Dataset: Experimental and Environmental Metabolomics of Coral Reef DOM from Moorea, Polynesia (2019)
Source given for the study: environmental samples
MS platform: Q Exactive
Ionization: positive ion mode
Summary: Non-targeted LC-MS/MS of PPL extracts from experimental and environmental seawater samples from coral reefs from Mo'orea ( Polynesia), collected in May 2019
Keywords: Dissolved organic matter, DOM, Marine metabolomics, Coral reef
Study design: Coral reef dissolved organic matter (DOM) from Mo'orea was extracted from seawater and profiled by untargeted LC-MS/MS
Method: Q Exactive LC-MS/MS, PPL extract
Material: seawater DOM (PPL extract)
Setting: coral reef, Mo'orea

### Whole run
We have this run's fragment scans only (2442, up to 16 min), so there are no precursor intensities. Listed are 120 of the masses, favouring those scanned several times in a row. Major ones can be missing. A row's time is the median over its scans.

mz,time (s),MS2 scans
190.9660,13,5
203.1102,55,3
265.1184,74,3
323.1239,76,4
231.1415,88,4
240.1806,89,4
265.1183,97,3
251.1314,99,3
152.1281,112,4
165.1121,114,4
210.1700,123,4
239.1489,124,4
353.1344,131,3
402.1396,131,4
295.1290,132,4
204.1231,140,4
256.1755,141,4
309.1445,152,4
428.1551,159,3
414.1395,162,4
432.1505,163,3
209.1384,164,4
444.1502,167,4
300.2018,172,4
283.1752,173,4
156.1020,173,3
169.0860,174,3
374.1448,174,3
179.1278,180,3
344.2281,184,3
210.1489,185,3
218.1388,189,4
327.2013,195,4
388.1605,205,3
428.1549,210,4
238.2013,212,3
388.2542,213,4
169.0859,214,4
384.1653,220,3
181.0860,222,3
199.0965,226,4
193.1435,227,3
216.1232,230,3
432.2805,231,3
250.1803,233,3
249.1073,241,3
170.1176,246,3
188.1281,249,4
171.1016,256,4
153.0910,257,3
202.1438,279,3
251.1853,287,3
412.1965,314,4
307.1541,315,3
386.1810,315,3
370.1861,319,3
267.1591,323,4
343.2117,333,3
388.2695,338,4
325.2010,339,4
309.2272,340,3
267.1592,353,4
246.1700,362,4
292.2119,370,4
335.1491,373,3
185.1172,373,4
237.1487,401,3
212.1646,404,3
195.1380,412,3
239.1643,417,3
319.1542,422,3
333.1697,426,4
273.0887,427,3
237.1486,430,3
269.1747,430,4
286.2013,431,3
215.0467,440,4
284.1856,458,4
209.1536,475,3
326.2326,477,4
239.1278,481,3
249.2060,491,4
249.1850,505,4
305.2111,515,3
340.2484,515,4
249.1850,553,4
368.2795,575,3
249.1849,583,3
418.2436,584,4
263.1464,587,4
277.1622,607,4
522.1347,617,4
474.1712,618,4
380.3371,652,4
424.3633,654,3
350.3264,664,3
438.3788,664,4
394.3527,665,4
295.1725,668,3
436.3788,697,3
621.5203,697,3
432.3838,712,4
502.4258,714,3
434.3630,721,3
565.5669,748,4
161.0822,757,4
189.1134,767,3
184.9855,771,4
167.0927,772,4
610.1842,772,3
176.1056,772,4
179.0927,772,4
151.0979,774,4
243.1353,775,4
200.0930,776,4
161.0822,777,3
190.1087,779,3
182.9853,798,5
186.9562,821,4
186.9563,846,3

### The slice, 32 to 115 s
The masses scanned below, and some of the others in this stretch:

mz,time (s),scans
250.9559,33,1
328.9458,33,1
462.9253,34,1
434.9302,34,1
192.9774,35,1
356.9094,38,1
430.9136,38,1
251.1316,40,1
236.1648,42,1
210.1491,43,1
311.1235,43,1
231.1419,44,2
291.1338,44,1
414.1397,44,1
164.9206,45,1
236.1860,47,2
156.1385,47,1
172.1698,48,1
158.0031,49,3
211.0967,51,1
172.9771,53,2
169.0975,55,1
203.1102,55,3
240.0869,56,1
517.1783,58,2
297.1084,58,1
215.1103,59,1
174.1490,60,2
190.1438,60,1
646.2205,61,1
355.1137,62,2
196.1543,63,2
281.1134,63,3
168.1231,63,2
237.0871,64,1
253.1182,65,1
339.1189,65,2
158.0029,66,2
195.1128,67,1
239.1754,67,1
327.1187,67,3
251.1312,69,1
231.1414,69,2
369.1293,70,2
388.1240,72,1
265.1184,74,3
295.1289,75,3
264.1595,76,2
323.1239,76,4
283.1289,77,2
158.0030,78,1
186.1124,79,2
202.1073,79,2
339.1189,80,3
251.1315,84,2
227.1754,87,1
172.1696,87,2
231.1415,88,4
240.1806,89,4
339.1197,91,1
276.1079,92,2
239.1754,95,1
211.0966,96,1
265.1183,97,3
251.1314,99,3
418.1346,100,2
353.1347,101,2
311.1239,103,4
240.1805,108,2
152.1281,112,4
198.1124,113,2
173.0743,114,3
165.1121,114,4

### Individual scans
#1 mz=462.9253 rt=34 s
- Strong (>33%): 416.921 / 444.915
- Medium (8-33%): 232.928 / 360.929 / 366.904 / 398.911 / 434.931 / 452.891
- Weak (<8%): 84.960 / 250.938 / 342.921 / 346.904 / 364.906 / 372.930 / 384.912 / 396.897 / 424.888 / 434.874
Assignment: Likely inorganic or metal-containing ion. Confidence 0.80.

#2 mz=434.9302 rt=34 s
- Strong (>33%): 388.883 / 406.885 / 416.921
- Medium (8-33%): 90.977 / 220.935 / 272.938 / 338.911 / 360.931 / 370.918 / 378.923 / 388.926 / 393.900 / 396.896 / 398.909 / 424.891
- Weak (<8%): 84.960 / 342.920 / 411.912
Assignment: Likely inorganic or metal-containing ion. Confidence 0.80.

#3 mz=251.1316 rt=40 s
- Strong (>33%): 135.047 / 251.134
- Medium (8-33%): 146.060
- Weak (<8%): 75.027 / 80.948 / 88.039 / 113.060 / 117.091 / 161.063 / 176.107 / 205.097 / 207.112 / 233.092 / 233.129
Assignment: By mass alone: 117.091 C6H13O2+.

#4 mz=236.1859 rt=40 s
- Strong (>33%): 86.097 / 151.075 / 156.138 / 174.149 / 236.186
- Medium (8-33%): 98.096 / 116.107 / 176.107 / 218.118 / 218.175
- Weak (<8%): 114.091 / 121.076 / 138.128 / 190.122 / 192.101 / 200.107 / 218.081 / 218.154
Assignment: Tentative composition C11H26NO4+. Confidence 0.53.
Peak formulas, by exact mass: m/z 236.186 precursor; m/z 218.175 C11H24NO3+ loss of H2O; m/z 174.149 C9H20NO2+ loss of C2H6O2; m/z 156.138 C9H18NO+; m/z 138.128 C9H16N+; m/z 116.107 C6H14NO+; m/z 114.091 C6H12NO+; m/z 98.096 C6H12N+; m/z 86.097 C5H12N+

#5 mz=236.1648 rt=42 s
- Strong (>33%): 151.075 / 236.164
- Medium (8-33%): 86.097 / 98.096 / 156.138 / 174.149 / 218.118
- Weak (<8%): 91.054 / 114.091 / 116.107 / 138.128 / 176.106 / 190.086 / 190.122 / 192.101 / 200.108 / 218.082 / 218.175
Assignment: Tentative composition C14H22NO2+. Confidence 0.82.
Peak formulas, by exact mass: m/z 236.164 precursor; m/z 192.101 C11H14NO2+ loss of C3H8; m/z 190.122 C12H16NO+ loss of C2H6O; m/z 176.106 C11H14NO+ loss of C3H8O; m/z 156.138 C9H18NO+ loss of C5H4O; m/z 151.075 C9H11O2+ loss of C5H11N; m/z 138.128 C9H16N+ loss of C5H6O2; m/z 116.107 C6H14NO+; m/z 114.091 C6H12NO+; m/z 98.096 C6H12N+; m/z 91.054 C7H7+; m/z 86.097 C5H12N+

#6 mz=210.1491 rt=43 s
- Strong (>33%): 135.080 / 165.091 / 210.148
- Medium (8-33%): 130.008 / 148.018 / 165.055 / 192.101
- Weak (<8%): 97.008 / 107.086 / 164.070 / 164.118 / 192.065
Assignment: Composition C12H20NO2+; not identified further. Confidence 1.00.
Peak formulas, by exact mass: m/z 210.148 precursor; m/z 165.091 C10H13O2+ loss of C2H7N; m/z 135.080 C9H11O+ loss of C3H9NO

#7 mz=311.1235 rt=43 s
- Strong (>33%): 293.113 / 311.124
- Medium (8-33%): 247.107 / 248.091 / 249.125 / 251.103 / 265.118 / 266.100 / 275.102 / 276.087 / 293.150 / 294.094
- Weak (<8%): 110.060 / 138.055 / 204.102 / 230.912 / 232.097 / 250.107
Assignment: Likely formula C14H18N2O6 ([M+H]+, ion C14H19N2O6+). Confidence 0.86.
Peak formulas, by exact mass: m/z 311.124 precursor; m/z 293.113 C14H17N2O5+ loss of H2O; m/z 276.087 C14H14NO5+ loss of H2O + NH3; m/z 275.102 C14H15N2O4+ loss of 2 H2O; m/z 265.118 C13H17N2O4+ loss of CH2O2; m/z 251.103 C12H15N2O4+ loss of C2H4O2; m/z 250.107 C13H16NO4+ loss of CH3NO2; m/z 247.107 C13H15N2O3+ loss of CH2O2 + H2O; m/z 232.097 C13H14NO3+ loss of CH5NO3; m/z 204.102 C12H14NO2+; m/z 138.055 C7H8NO2+; m/z 110.060 C6H8NO+

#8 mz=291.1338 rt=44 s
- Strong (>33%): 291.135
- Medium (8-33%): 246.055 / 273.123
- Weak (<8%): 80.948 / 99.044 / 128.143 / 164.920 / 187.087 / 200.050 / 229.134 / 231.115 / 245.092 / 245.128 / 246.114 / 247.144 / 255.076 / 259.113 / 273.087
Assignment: Likely formula C15H18N2O4 ([M+H]+, ion C15H19N2O4+). Confidence 0.78.
Peak formulas, by exact mass: m/z 291.135 precursor; m/z 273.123 C15H17N2O3+ loss of H2O; m/z 247.144 C14H19N2O2+ loss of CO2; m/z 245.128 C14H17N2O2+ loss of CH2O2; m/z 245.092 C13H13N2O3+ loss of C2H6O; m/z 229.134 C14H17N2O+ loss of CH2O3; m/z 187.087 C11H11N2O+; m/z 99.044 C5H7O2+

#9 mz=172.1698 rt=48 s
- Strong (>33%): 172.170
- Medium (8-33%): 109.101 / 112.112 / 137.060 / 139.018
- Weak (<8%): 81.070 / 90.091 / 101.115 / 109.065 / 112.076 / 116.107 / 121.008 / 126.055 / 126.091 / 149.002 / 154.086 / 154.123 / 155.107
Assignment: Likely formula C10H21NO ([M+H]+, ion C10H22NO+).

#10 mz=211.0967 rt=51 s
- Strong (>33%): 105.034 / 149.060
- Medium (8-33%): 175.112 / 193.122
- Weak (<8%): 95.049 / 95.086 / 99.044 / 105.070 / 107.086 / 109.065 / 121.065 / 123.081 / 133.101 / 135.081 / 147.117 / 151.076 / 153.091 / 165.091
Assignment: Composition C11H15O4+; not identified further. Confidence 1.00. Class: Benzene and substituted derivatives.
Peak formulas, by exact mass: m/z 149.060 C9H9O2+ loss of C2H6O2; m/z 135.081 C9H11O+ loss of C2H4O3; m/z 109.065 C7H9O+; m/z 105.034 C7H5O+; m/z 99.044 C5H7O2+; m/z 95.049 C6H7O+

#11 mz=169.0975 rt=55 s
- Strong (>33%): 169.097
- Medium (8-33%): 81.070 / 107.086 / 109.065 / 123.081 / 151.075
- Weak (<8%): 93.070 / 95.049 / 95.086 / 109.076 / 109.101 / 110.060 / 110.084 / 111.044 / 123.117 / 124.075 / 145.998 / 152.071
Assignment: Likely formula C8H12N2O2 ([M+H]+, ion C8H13N2O2+). Confidence 0.82.
Peak formulas, by exact mass: m/z 169.097 precursor; m/z 152.071 C8H10NO2+ loss of NH3; m/z 124.075 C7H10NO+ loss of CH3NO; m/z 111.044 C6H7O2+ loss of C2H6N2; m/z 110.060 C6H8NO+ loss of C2H5NO; m/z 109.076 C6H9N2+ loss of C2H4O2; m/z 109.065 C7H9O+ loss of CH4N2O; m/z 95.086 C7H11+ loss of CH2N2O2; m/z 95.049 C6H7O+ loss of C2H6N2O; m/z 93.070 C7H9+ loss of CH4N2O2; m/z 81.070 C6H9+ loss of C2H4N2O2

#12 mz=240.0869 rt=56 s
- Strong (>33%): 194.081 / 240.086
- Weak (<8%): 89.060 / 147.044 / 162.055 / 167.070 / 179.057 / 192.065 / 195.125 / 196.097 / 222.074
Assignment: Likely formula C11H13NO5 ([M+H]+, ion C11H14NO5+). Confidence 0.96.
Peak formulas, by exact mass: m/z 240.086 precursor; m/z 196.097 C10H14NO3+ loss of CO2; m/z 194.081 C10H12NO3+ loss of CH2O2; m/z 162.055 C9H8NO2+ loss of C2H6O3; m/z 147.044 C9H7O2+ loss of C2H7NO3; m/z 89.060 C4H9O2+

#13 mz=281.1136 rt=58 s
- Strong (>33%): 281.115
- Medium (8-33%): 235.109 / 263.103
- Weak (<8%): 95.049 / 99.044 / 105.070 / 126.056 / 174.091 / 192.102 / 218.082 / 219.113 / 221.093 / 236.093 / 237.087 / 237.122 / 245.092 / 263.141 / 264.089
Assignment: Composition C13H17N2O5+; not identified further. Confidence 1.00.
Peak formulas, by exact mass: m/z 281.115 precursor; m/z 263.103 C13H15N2O4+ loss of H2O; m/z 245.092 C13H13N2O3+ loss of 2 H2O; m/z 237.087 C11H13N2O4+ loss of C2H4O; m/z 236.093 C12H14NO4+ loss of CH3NO; m/z 219.113 C12H15N2O2+ loss of CH2O3; m/z 218.082 C12H12NO3+ loss of CH5NO2; m/z 192.102 C11H14NO2+ loss of C2H3NO3; m/z 174.091 C11H12NO+; m/z 126.056 C6H8NO2+; m/z 105.070 C8H9+; m/z 99.044 C5H7O2+; m/z 95.049 C6H7O+

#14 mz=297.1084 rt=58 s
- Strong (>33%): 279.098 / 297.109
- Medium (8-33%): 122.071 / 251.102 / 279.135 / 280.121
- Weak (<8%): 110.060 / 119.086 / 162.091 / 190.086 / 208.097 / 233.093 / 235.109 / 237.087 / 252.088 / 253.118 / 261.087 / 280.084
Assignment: Composition C13H17N2O6+; not identified further. Confidence 1.00.
Peak formulas, by exact mass: m/z 297.109 precursor; m/z 279.098 C13H15N2O5+ loss of H2O; m/z 261.087 C13H13N2O4+ loss of 2 H2O; m/z 253.118 C12H17N2O4+ loss of CO2; m/z 252.088 C12H14NO5+ loss of CH3NO; m/z 251.102 C12H15N2O4+ loss of CH2O2; m/z 237.087 C11H13N2O4+ loss of C2H4O2; m/z 235.109 C12H15N2O3+ loss of CH2O3; m/z 233.093 C12H13N2O3+ loss of CH2O2 + H2O; m/z 208.097 C11H14NO3+ loss of C2H3NO3; m/z 190.086 C11H12NO2+; m/z 162.091 C10H12NO+; m/z 119.086 C9H11+; m/z 110.060 C6H8NO+

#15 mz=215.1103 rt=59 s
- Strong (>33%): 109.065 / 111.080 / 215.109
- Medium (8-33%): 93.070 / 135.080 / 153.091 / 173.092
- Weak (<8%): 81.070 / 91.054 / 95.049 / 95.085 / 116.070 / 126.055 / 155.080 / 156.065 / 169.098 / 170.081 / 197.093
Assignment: Formula candidates: C11H19O2S+ 0.34. By mass alone: 153.091 C9H13O2+, 116.070 C5H10NO2+, 111.080 C7H11O+, 109.065 C7H9O+, 95.085 C7H11+, 95.049 C6H7O+, 93.070 C7H9+, 81.070 C6H9+.

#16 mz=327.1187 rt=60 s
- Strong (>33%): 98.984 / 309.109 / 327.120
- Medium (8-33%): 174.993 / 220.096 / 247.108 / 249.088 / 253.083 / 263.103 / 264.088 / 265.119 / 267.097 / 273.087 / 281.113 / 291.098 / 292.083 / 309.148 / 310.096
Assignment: Composition C14H19N2O7+; not identified further. Confidence 0.92.
Peak formulas, by exact mass: m/z 327.120 precursor; m/z 309.109 C14H17N2O6+ loss of H2O; m/z 291.098 C14H15N2O5+ loss of 2 H2O; m/z 281.113 C13H17N2O5+ loss of CH2O2; m/z 273.087 C14H13N2O4+ loss of 3 H2O; m/z 265.119 C13H17N2O4+ loss of CH2O3; m/z 264.088 C13H14NO5+ loss of CH5NO2; m/z 263.103 C13H15N2O4+ loss of CH2O2 + H2O; m/z 249.088 C12H13N2O4+ loss of C2H6O3; m/z 247.108 C13H15N2O3+ loss of CH4O4; m/z 220.096 C12H14NO3+

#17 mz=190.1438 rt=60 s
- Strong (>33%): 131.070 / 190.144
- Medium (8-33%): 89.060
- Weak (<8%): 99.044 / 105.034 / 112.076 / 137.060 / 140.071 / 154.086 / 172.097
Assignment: Composition C9H20NO3+; not identified further. Confidence 1.00.
Peak formulas, by exact mass: m/z 190.144 precursor; m/z 131.070 C6H11O3+ loss of C3H9N; m/z 112.076 C6H10NO+; m/z 99.044 C5H7O2+; m/z 89.060 C4H9O2+

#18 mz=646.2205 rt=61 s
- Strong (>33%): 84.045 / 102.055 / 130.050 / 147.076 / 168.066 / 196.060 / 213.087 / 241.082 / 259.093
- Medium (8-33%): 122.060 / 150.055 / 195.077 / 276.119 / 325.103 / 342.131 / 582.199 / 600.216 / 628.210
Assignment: Likely formula C25H35N5O15 ([M+H]+, ion C25H36N5O15+). Confidence 0.95.
Peak formulas, by exact mass: m/z 628.210 C25H34N5O14+ loss of H2O; m/z 600.216 C24H34N5O13+ loss of CH2O2; m/z 342.131 C14H20N3O7+; m/z 325.103 C14H17N2O7+; m/z 276.119 C10H18N3O6+; m/z 259.093 C10H15N2O6+; m/z 241.082 C10H13N2O5+; m/z 213.087 C9H13N2O4+; m/z 196.060 C9H10NO4+; m/z 195.077 C9H11N2O3+; m/z 168.066 C8H10NO3+; m/z 150.055 C8H8NO2+; m/z 147.076 C5H11N2O3+; m/z 130.050 C5H8NO3+; m/z 122.060 C7H8NO+; m/z 102.055 C4H8NO2+; m/z 84.045 C4H6NO+

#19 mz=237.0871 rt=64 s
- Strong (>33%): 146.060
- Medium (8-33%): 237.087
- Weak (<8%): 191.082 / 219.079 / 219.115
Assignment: Likely formula C11H12N2O4 ([M+H]+, ion C11H13N2O4+). Confidence 0.82.
Peak formulas, by exact mass: m/z 237.087 precursor; m/z 146.060 C9H8NO+ loss of C2H5NO3

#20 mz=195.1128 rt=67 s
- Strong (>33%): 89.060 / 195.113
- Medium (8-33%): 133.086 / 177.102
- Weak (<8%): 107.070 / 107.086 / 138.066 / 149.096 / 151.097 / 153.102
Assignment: Likely formula C10H14N2O2 ([M+H]+, ion C10H15N2O2+). Confidence 0.79.
Peak formulas, by exact mass: m/z 195.113 precursor; m/z 177.102 C10H13N2O+ loss of H2O; m/z 153.102 C8H13N2O+ loss of C2H2O
Possible structures for C10H14N2O2 [M+H]+ (probability): O=C1C2CCCN2C(=O)C2CCCN12 0.11; Laccarin, CC(O)=C1C(O)=NC2C1=NCCC2C 0.04; something else 0.85

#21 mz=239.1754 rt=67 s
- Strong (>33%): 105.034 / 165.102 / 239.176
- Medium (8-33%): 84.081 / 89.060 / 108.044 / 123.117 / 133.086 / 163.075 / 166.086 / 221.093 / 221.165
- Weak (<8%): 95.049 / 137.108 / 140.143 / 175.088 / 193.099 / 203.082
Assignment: Tentative composition C13H23N2O2+. Confidence 0.88.
Peak formulas, by exact mass: m/z 239.176 precursor; m/z 221.165 C13H21N2O+ loss of H2O; m/z 166.086 C9H12NO2+ loss of C4H11N; m/z 165.102 C9H13N2O+ loss of C4H10O; m/z 140.143 C9H18N+ loss of C4H5NO2; m/z 137.108 C8H13N2+; m/z 123.117 C9H15+; m/z 108.044 C6H6NO+; m/z 105.034 C7H5O+; m/z 95.049 C6H7O+; m/z 84.081 C5H10N+

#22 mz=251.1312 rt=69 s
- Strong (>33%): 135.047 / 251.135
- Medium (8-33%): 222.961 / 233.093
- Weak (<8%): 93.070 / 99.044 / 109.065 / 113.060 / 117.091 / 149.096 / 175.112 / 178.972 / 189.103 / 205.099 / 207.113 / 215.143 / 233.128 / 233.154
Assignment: By mass alone: 117.091 C6H13O2+, 93.070 C7H9+.

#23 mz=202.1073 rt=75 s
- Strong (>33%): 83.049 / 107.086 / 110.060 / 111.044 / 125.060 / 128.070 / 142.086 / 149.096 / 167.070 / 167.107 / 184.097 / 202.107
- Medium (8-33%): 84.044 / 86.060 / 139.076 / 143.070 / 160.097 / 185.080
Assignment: Composition C9H16NO4+; not identified further. Confidence 1.00.
Peak formulas, by exact mass: m/z 202.107 precursor; m/z 185.080 C9H13O4+ loss of NH3; m/z 184.097 C9H14NO3+ loss of H2O; m/z 167.070 C9H11O3+ loss of H2O + NH3; m/z 160.097 C7H14NO3+ loss of C2H2O; m/z 143.070 C7H11O3+ loss of C2H5NO; m/z 139.076 C8H11O2+ loss of CH5NO2; m/z 125.060 C7H9O2+ loss of C2H7NO2; m/z 111.044 C6H7O2+ loss of C3H9NO2; m/z 107.086 C8H11+ loss of CH5NO4; m/z 83.049 C5H7O+

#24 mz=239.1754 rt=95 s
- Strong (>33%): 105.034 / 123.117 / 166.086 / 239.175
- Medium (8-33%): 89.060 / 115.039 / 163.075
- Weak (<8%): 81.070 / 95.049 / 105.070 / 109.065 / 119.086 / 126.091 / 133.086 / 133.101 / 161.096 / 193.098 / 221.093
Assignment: Tentative composition C13H23N2O2+. Confidence 0.72.
Peak formulas, by exact mass: m/z 239.175 precursor; m/z 166.086 C9H12NO2+ loss of C4H11N; m/z 161.096 C11H13O+; m/z 133.101 C10H13+; m/z 126.091 C7H12NO+; m/z 123.117 C9H15+; m/z 119.086 C9H11+; m/z 109.065 C7H9O+; m/z 105.070 C8H9+; m/z 105.034 C7H5O+; m/z 95.049 C6H7O+; m/z 81.070 C6H9+

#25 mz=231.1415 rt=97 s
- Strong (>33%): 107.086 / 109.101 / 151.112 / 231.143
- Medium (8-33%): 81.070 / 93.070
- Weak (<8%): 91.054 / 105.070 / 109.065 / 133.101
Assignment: Formula candidates: C12H23O2S+ 0.64. If C12H23O2S+: fragments: 151.112 C10H15O+, 133.101 C10H13+, 109.101 C8H13+, 109.065 C7H9O+, 107.086 C8H11+, 93.070 C7H9+, 81.070 C6H9+.

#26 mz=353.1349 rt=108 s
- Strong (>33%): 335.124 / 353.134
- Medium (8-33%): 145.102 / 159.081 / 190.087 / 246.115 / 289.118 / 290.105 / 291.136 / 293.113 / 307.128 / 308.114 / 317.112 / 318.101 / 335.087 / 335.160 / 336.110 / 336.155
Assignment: Tentative composition C16H21N2O7+. Confidence 0.60.
Peak formulas, by exact mass: m/z 353.134 precursor; m/z 335.124 C16H19N2O6+ loss of H2O; m/z 317.112 C16H17N2O5+ loss of 2 H2O; m/z 308.114 C15H18NO6+ loss of CH3NO; m/z 307.128 C15H19N2O5+ loss of CH2O2; m/z 293.113 C14H17N2O5+ loss of C2H4O2; m/z 289.118 C15H17N2O4+ loss of CH2O2 + H2O; m/z 190.087 C11H12NO2+; m/z 159.081 C11H11O+; m/z 145.102 C11H13+

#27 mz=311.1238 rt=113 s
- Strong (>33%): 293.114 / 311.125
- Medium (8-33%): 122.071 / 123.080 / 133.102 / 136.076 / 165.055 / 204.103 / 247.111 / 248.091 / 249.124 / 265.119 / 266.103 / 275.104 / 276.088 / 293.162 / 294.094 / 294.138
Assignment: Likely formula C14H18N2O6 ([M+H]+, ion C14H19N2O6+). Confidence 0.72.
Peak formulas, by exact mass: m/z 311.125 precursor; m/z 293.114 C14H17N2O5+ loss of H2O; m/z 275.104 C14H15N2O4+ loss of 2 H2O; m/z 266.103 C13H16NO5+ loss of CH3NO; m/z 265.119 C13H17N2O4+ loss of CH2O2; m/z 249.124 C13H17N2O3+ loss of CH2O3; m/z 248.091 C13H14NO4+ loss of CH5NO2; m/z 204.103 C12H14NO2+; m/z 165.055 C9H9O3+; m/z 136.076 C8H10NO+; m/z 133.102 C10H13+; m/z 123.080 C8H11O+

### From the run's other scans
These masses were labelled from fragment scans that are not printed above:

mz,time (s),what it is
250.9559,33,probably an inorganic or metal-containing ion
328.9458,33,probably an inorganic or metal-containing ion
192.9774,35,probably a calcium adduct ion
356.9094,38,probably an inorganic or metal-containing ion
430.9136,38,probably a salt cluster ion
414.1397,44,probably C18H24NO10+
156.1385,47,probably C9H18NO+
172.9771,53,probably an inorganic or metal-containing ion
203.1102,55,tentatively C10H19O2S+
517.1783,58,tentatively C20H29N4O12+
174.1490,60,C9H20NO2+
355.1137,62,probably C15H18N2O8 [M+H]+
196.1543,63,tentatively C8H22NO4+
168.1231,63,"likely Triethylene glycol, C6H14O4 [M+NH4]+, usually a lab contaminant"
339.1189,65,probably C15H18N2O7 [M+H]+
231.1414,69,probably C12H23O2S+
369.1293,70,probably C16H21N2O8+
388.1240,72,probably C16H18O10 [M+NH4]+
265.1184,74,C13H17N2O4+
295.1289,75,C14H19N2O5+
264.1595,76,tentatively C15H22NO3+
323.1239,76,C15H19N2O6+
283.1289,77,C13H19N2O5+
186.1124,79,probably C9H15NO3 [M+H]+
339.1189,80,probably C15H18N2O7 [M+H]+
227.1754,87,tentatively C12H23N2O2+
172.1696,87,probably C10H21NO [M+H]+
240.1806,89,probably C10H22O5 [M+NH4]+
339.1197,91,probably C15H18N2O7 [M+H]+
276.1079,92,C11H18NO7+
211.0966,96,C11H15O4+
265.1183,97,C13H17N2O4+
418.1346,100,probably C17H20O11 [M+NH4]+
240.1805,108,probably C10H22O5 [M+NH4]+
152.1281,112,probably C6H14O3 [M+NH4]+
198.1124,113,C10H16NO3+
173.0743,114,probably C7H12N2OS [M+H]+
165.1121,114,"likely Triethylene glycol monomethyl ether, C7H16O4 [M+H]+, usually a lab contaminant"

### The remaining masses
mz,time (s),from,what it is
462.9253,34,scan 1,probably an inorganic or metal-containing ion
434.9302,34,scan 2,probably an inorganic or metal-containing ion
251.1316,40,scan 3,unassigned
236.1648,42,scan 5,tentatively C14H22NO2+
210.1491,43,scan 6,C12H20NO2+
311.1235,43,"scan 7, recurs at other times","probably C14H18N2O6 [M+H]+ (perhaps background, or a peak's tail)"
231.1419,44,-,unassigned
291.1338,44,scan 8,probably C15H18N2O4 [M+H]+
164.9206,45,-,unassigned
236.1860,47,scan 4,tentatively C11H26NO4+
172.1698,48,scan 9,probably C10H21NO [M+H]+
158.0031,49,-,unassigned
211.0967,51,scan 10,C11H15O4+
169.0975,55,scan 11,probably C8H12N2O2 [M+H]+
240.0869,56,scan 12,probably C11H13NO5 [M+H]+
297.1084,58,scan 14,C13H17N2O6+
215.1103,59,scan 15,unassigned
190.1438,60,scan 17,C9H20NO3+
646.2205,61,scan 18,probably C25H35N5O15 [M+H]+
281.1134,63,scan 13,C13H17N2O5+
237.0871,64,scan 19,probably C11H12N2O4 [M+H]+
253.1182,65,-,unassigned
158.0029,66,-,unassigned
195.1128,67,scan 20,probably C10H14N2O2 [M+H]+
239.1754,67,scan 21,tentatively C13H23N2O2+
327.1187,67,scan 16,C14H19N2O7+
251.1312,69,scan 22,unassigned
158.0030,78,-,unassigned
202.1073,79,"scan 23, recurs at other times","C9H16NO4+ (perhaps background, or a peak's tail)"
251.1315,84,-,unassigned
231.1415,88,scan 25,unassigned
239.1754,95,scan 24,tentatively C13H23N2O2+
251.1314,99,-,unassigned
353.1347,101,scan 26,tentatively C16H21N2O7+
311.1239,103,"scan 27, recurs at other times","probably C14H18N2O6 [M+H]+ (perhaps background, or a peak's tail)"